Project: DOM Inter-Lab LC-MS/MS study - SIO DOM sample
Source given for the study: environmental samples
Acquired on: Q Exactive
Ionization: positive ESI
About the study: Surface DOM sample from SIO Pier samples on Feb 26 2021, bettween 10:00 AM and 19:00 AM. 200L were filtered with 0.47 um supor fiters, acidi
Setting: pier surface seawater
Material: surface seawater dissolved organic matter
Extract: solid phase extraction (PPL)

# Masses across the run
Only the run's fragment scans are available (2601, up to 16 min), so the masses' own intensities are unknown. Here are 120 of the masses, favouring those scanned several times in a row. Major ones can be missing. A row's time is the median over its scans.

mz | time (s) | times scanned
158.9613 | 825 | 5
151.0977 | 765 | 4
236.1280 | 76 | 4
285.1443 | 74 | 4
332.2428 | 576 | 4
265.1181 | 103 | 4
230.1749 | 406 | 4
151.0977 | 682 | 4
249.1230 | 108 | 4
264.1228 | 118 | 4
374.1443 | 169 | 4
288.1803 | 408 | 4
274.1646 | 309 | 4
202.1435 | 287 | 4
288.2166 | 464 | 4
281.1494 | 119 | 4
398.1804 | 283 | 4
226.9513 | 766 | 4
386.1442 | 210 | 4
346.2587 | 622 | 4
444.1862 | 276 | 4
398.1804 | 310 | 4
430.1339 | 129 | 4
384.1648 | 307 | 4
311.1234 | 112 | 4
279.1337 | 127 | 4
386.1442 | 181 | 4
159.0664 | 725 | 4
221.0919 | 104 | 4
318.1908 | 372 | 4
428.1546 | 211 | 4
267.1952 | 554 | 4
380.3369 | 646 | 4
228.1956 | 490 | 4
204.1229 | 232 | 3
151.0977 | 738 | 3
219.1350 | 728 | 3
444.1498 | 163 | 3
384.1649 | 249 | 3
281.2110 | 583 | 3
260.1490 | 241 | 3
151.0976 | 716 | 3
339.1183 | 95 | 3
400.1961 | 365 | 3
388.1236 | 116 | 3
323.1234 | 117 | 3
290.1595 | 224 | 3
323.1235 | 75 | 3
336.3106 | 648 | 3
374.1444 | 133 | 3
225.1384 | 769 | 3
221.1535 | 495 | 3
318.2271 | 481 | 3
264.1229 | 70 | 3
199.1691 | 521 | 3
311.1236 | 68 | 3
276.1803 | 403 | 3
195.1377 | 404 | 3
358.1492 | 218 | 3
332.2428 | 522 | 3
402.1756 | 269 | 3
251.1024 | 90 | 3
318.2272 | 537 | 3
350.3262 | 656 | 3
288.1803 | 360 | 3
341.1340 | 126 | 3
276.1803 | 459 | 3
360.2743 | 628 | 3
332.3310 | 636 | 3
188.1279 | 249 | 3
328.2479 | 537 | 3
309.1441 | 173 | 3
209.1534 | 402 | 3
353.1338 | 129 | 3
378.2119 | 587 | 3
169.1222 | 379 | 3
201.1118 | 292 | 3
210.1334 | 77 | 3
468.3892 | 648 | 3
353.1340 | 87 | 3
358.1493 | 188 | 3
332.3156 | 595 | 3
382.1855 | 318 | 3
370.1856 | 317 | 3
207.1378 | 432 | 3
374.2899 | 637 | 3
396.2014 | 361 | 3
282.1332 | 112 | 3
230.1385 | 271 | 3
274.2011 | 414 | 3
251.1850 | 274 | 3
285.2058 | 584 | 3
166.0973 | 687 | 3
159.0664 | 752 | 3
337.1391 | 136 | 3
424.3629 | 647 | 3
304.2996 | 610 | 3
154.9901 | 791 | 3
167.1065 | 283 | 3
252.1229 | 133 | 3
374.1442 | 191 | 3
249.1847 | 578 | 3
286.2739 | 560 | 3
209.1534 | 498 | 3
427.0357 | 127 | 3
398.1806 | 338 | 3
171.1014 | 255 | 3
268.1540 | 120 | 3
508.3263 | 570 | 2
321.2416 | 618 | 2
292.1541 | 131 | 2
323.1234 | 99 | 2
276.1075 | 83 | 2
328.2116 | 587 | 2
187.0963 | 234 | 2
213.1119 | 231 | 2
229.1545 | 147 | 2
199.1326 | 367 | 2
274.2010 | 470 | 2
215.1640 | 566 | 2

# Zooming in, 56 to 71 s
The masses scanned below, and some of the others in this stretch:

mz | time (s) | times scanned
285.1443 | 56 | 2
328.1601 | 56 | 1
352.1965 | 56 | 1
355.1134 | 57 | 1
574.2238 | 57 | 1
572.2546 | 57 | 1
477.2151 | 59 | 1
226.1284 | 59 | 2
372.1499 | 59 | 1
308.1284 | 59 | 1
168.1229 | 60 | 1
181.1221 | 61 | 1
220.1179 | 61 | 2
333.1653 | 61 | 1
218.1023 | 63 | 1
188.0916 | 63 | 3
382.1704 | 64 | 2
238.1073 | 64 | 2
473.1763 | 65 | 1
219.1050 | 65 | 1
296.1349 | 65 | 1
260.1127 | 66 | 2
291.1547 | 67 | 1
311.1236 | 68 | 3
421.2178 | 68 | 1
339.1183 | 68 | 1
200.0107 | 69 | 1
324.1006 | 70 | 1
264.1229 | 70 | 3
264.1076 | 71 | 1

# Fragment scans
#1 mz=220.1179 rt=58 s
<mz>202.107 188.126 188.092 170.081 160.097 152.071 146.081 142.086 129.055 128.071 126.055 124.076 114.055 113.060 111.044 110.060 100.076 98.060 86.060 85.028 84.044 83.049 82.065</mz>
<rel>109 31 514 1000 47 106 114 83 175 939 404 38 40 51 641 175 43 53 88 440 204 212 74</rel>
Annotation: Ion C9H18NO5+, likely [M+H]+ of C9H17NO5; structure open. Estimated probability 0.99. Likely class: Organooxygen compounds.
Peak assignments:
- 202.107 C9H16NO4+ (H2O lost)
- 188.092 C8H14NO4+ (CH4O lost)
- 170.081 C8H12NO3+
- 160.097 C7H14NO3+ (C2H4O2 lost)
- 152.071 C8H10NO2+
- 146.081 C6H12NO3+ (C3H6O2 lost)
- 142.086 C7H12NO2+ (C2H6O3 lost)
- 129.055 C6H9O3+ (C3H9NO2 lost)
- 128.071 C6H10NO2+ (C3H8O3 lost)
- 126.055 C6H8NO2+
- 114.055 C5H8NO2+
- 113.060 C6H9O2+
- 111.044 C6H7O2+
- 110.060 C6H8NO+
- 100.076 C5H10NO+
- 98.060 C5H8NO+
- 86.060 C4H8NO+
- 85.028 C4H5O2+
- 84.044 C4H6NO+
- 83.049 C5H7O+
- 82.065 C5H8N+

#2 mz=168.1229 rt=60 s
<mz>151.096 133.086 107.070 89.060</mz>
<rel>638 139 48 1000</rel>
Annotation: Likely Triethylene glycol, OCCOCCOCCO (C6H14O4, [M+NH4]+). Estimated probability 0.81. Likely class: Organooxygen compounds.
Peak assignments:
- 151.096 C6H15O4+ (NH3 lost)
- 133.086 C6H13O3+ (H2O + NH3 lost)
- 107.070 C4H11O3+ (C2H7NO lost)
- 89.060 C4H9O2+
Chance of each structure for C6H14O4 [M+NH4]+:
- Triethylene glycol, OCCOCCOCCO (0.81)
- other (0.19)

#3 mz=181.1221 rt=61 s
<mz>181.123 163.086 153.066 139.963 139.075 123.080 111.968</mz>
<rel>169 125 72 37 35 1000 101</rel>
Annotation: Ion formula probably C11H17O2+. This spectrum alone may not be enough to confirm it. Estimated probability 0.83.
Chance of each structure for C11H16O2 [M+H]+:
- Dihydroactinidiolide, CC1(C)CCCC2(C)OC(=O)C=C12 (0.28)
- other (0.72)

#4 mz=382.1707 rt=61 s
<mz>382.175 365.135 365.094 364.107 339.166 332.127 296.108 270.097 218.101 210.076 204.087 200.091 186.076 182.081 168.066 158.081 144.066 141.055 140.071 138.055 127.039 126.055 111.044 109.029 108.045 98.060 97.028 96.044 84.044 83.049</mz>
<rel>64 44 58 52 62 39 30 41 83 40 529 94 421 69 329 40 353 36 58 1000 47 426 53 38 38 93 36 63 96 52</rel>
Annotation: Ion C15H28NO10+, likely [M+H]+ of C15H27NO10; structure open. Estimated probability 0.98. Likely class: Organooxygen compounds.
Peak assignments:
- 382.175 C15H28NO10+ (precursor)
- 339.166 C14H27O9+ (HNCO lost)
- 270.097 C12H16NO6+
- 218.101 C9H16NO5+
- 210.076 C10H12NO4+
- 204.087 C8H14NO5+
- 200.091 C9H14NO4+
- 186.076 C8H12NO4+
- 182.081 C9H12NO3+
- 168.066 C8H10NO3+
- 144.066 C6H10NO3+
- 140.071 C7H10NO2+
- 138.055 C7H8NO2+
- 127.039 C6H7O3+
- 126.055 C6H8NO2+
- 111.044 C6H7O2+
- 98.060 C5H8NO+
- 96.044 C5H6NO+
- 84.044 C4H6NO+
- 83.049 C5H7O+

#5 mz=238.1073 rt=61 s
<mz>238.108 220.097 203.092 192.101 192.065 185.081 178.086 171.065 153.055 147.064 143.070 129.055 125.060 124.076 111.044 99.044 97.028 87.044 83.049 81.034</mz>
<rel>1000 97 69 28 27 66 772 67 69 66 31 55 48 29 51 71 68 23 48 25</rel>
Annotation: Ion C12H16NO4+, likely [M+H]+ of C12H15NO4; structure open. Estimated probability 0.88.
Peak assignments:
- 238.108 C12H16NO4+ (precursor)
- 220.097 C12H14NO3+ (H2O lost)
- 185.081 C9H13O4+ (C3H3N lost)
- 178.086 C10H12NO2+ (C2H4O2 lost)
- 171.065 C8H11O4+ (C4H5N lost)
- 153.055 C8H9O3+ (C4H7NO lost)
- 129.055 C6H9O3+
- 125.060 C7H9O2+
- 111.044 C6H7O2+
- 99.044 C5H7O2+
- 97.028 C5H5O2+
- 83.049 C5H7O+

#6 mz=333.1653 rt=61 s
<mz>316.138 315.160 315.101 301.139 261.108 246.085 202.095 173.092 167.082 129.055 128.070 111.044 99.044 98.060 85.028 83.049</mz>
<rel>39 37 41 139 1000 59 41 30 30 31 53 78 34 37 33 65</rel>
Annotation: Ion C14H25N2O7+, likely [M+H]+ of C14H24N2O7; structure open. Estimated probability 0.72.
Peak assignments:
- 301.139 C13H21N2O6+ (CH4O lost)
- 261.108 C10H17N2O6+ (C4H8O lost)
- 128.070 C6H10NO2+
- 111.044 C6H7O2+
- 83.049 C5H7O+
Chance of each structure for C14H24N2O7 [M+H]+:
- Spectinomycin, CNC1C(O)C(NC)C2OC3(O)C(=O)CC(C)OC3OC2C1O (0.24)
- other (0.76)

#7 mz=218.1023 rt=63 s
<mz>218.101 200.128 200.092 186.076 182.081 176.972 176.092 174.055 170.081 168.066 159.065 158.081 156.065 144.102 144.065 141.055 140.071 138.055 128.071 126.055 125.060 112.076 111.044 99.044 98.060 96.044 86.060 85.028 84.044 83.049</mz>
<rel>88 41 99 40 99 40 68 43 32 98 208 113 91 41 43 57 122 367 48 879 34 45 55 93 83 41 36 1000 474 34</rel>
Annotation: Composition C9H16NO5+; not identified further. Possibly formed in the source. Estimated probability 1.00.
Peak assignments:
- 218.101 C9H16NO5+ (precursor)
- 200.092 C9H14NO4+ (H2O lost)
- 182.081 C9H12NO3+ (2 H2O lost)
- 176.092 C7H14NO4+ (C2H2O lost)
- 168.066 C8H10NO3+
- 159.065 C7H11O4+ (C2H5NO lost)
- 158.081 C7H12NO3+ (C2H4O2 lost)
- 156.065 C7H10NO3+ (C2H6O2 lost)
- 144.102 C7H14NO2+ (C2H2O3 lost)
- 144.065 C6H10NO3+ (C3H6O2 lost)
- 141.055 C7H9O3+ (C2H7NO2 lost)
- 140.071 C7H10NO2+ (C2H6O3 lost)
- 138.055 C7H8NO2+
- 128.071 C6H10NO2+ (C3H6O3 lost)
- 126.055 C6H8NO2+ (C3H8O3 lost)
- 112.076 C6H10NO+
- 111.044 C6H7O2+
- 99.044 C5H7O2+
- 98.060 C5H8NO+
- 96.044 C5H6NO+
- 85.028 C4H5O2+
- 84.044 C4H6NO+

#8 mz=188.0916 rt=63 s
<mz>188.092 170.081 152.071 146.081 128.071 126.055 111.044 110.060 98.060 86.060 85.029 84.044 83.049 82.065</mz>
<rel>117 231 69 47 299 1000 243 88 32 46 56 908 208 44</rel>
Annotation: Composition C8H14NO4+; not identified further. Possibly formed in the source. Estimated probability 1.00.
Peak assignments:
- 188.092 C8H14NO4+ (precursor)
- 170.081 C8H12NO3+ (H2O lost)
- 152.071 C8H10NO2+ (2 H2O lost)
- 146.081 C6H12NO3+ (C2H2O lost)
- 128.071 C6H10NO2+ (C2H4O2 lost)
- 126.055 C6H8NO2+ (C2H6O2 lost)
- 111.044 C6H7O2+ (C2H7NO2 lost)
- 110.060 C6H8NO+ (C2H6O3 lost)
- 86.060 C4H8NO+
- 85.029 C4H5O2+
- 84.044 C4H6NO+
- 83.049 C5H7O+
- 82.065 C5H8N+

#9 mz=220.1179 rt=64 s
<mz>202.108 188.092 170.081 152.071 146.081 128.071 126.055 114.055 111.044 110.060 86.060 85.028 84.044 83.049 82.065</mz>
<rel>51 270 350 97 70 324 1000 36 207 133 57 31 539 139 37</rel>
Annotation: Ion C9H18NO5+, likely [M+H]+ of C9H17NO5; structure open. Estimated probability 0.98. Likely class: Organooxygen compounds.
Peak assignments:
- 202.108 C9H16NO4+ (H2O lost)
- 188.092 C8H14NO4+ (CH4O lost)
- 170.081 C8H12NO3+
- 152.071 C8H10NO2+
- 146.081 C6H12NO3+ (C3H6O2 lost)
- 128.071 C6H10NO2+ (C3H8O3 lost)
- 126.055 C6H8NO2+
- 111.044 C6H7O2+
- 110.060 C6H8NO+
- 86.060 C4H8NO+
- 84.044 C4H6NO+
- 83.049 C5H7O+

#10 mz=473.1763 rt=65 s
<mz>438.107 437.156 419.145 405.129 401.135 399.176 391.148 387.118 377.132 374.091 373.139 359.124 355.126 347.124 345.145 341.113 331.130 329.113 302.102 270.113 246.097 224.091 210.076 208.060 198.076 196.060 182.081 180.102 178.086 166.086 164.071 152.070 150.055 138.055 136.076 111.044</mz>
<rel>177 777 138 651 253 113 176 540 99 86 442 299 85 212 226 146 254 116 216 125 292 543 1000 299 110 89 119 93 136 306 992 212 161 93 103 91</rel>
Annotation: Reads as calcium adduct ion (CaC16H35NO12+). Estimated probability 0.56.

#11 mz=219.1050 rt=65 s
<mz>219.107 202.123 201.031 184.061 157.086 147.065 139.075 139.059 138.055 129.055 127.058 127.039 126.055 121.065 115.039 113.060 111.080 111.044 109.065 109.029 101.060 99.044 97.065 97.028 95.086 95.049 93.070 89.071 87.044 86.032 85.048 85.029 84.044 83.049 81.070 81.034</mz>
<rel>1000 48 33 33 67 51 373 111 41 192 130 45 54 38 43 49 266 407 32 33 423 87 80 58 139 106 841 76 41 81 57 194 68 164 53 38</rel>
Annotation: Formula candidates: C10H19O3S+ 0.51. If C10H19O3S+: fragment formulas: 157.086 C8H13O3+, 139.075 C8H11O2+, 129.055 C6H9O3+, 127.058 C7H11S+, 127.039 C6H7O3+, 121.065 C8H9O+, 115.039 C5H7O3+, 113.060 C6H9O2+, 111.080 C7H11O+, 111.044 C6H7O2+, 101.060 C5H9O2+, 99.044 C5H7O2+, 97.065 C6H9O+, 97.028 C5H5O2+, 95.086 C7H11+, 95.049 C6H7O+, 93.070 C7H9+, 87.044 C4H7O2+, 85.029 C4H5O2+, 83.049 C5H7O+, 81.070 C6H9+, 81.034 C5H5O+. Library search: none.

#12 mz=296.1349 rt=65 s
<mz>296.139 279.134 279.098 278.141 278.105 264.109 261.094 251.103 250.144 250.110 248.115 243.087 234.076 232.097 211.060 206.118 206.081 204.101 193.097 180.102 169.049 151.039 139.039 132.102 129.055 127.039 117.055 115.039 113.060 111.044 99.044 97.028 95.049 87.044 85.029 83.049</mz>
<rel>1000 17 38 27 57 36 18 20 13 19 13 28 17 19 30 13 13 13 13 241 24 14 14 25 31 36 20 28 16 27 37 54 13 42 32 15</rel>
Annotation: Losses from the precursor: CH4O to 264.109. Fragments with one fitting formula: 132.102 C6H14NO2+, 129.055 C6H9O3+, 117.055 C5H9O3+, 115.039 C5H7O3+, 113.060 C6H9O2+, 99.044 C5H7O2+, 97.028 C5H5O2+, 95.049 C6H7O+, 87.044 C4H7O2+, 85.029 C4H5O2+, 83.049 C5H7O+. No formula scored well. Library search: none.

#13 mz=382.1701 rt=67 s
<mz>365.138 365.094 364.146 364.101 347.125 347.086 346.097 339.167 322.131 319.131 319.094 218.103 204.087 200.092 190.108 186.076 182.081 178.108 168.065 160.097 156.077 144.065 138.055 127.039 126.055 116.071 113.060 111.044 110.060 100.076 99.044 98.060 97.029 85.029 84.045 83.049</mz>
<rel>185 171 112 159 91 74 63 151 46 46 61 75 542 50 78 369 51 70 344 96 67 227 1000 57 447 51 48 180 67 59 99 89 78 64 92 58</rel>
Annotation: Ion C15H28NO10+, likely [M+H]+ of C15H27NO10; structure open. Estimated probability 0.93. Likely class: Organooxygen compounds.
Peak assignments:
- 218.103 C9H16NO5+
- 204.087 C8H14NO5+
- 200.092 C9H14NO4+
- 190.108 C8H16NO4+
- 186.076 C8H12NO4+
- 182.081 C9H12NO3+
- 178.108 C7H16NO4+
- 168.065 C8H10NO3+
- 160.097 C7H14NO3+
- 144.065 C6H10NO3+
- 138.055 C7H8NO2+
- 127.039 C6H7O3+
- 126.055 C6H8NO2+
- 116.071 C5H10NO2+
- 113.060 C6H9O2+
- 111.044 C6H7O2+
- 110.060 C6H8NO+
- 100.076 C5H10NO+
- 99.044 C5H7O2+
- 98.060 C5H8NO+
- 97.029 C5H5O2+
- 85.029 C4H5O2+
- 84.045 C4H6NO+
- 83.049 C5H7O+

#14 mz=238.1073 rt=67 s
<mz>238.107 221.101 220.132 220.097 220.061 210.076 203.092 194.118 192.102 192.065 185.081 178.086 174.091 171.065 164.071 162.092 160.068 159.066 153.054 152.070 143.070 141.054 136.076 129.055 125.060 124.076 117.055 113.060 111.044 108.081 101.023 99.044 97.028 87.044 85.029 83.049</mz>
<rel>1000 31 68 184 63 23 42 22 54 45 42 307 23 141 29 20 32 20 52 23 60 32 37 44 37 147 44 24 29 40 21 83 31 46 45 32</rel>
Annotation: Composition C12H16NO4+; not identified further. Estimated probability 1.00.
Peak assignments:
- 238.107 C12H16NO4+ (precursor)
- 220.097 C12H14NO3+ (H2O lost)
- 210.076 C10H12NO4+ (C2H4 lost)
- 194.118 C11H16NO2+ (CO2 lost)
- 192.102 C11H14NO2+ (CH2O2 lost)
- 192.065 C10H10NO3+ (C2H6O lost)
- 185.081 C9H13O4+ (C3H3N lost)
- 178.086 C10H12NO2+ (C2H4O2 lost)
- 174.091 C11H12NO+ (CH2O2 + H2O lost)
- 171.065 C8H11O4+ (C4H5N lost)
- 164.071 C9H10NO2+ (C3H6O2 lost)
- 162.092 C10H12NO+ (C2H4O3 lost)
- 159.066 C7H11O4+ (C5H5N lost)
- 153.054 C8H9O3+ (C4H7NO lost)
- 152.070 C8H10NO2+ (C4H6O2 lost)
- 143.070 C7H11O3+ (C5H5NO lost)
- 141.054 C7H9O3+ (C5H7NO lost)
- 136.076 C8H10NO+
- 129.055 C6H9O3+
- 125.060 C7H9O2+
- 124.076 C7H10NO+
- 117.055 C5H9O3+
- 113.060 C6H9O2+
- 111.044 C6H7O2+
- 108.081 C7H10N+
- 101.023 C4H5O3+
- 99.044 C5H7O2+
- 97.028 C5H5O2+
- 87.044 C4H7O2+
- 85.029 C4H5O2+
- 83.049 C5H7O+

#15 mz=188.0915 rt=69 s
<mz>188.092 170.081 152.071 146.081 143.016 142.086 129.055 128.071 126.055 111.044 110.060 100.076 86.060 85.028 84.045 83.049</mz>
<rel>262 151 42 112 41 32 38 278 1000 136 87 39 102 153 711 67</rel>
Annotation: Composition C8H14NO4+; not identified further. Estimated probability 1.00.
Peak assignments:
- 188.092 C8H14NO4+ (precursor)
- 170.081 C8H12NO3+ (H2O lost)
- 152.071 C8H10NO2+ (2 H2O lost)
- 146.081 C6H12NO3+ (C2H2O lost)
- 128.071 C6H10NO2+ (C2H4O2 lost)
- 126.055 C6H8NO2+ (C2H6O2 lost)
- 111.044 C6H7O2+ (C2H7NO2 lost)
- 110.060 C6H8NO+ (C2H6O3 lost)
- 86.060 C4H8NO+
- 85.028 C4H5O2+
- 84.045 C4H6NO+
- 83.049 C5H7O+
Chance of each structure for C8H15NO5 [M+H-H2O]+:
- 2-(Acetylamino)-2,6-Dideoxy-Alpha-Galactopyranose, CC(=O)NC1C(O)OC(C)C(O)C1O (0.34)
- 3-acetamido-3,6-dideoxy-glucose, CC(=O)NC1C(O)C(C)OC(O)C1O (0.04)
- other (0.62)

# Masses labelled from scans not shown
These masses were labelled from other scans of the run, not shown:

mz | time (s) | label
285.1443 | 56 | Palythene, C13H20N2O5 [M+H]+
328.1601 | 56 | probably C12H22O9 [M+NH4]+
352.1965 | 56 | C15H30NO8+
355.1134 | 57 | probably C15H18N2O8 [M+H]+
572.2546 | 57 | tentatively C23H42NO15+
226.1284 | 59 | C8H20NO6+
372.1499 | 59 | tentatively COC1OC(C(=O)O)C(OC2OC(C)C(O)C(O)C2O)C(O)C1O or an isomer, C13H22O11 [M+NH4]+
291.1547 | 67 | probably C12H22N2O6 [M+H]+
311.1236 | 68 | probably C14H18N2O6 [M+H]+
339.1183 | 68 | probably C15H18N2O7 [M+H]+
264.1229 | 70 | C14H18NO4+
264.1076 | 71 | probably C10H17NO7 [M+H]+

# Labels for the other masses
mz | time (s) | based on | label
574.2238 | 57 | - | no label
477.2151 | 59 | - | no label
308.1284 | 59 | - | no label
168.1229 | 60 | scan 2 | likely Triethylene glycol, C6H14O4 [M+NH4]+, usually a lab contaminant
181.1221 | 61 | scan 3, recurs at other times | tentatively C11H17O2+ (perhaps background, or a peak's tail)
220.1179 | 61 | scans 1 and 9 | probably C9H17NO5 [M+H]+
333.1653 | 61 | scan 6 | probably C14H24N2O7 [M+H]+
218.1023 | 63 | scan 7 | C9H16NO5+
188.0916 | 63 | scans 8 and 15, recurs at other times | C8H14NO4+ (perhaps background, or a peak's tail)
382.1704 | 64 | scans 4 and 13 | probably C15H27NO10 [M+H]+
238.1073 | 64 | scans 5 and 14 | probably C12H15NO4 [M+H]+
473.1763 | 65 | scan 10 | probably a calcium adduct ion
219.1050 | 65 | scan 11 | no label
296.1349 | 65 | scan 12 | no label
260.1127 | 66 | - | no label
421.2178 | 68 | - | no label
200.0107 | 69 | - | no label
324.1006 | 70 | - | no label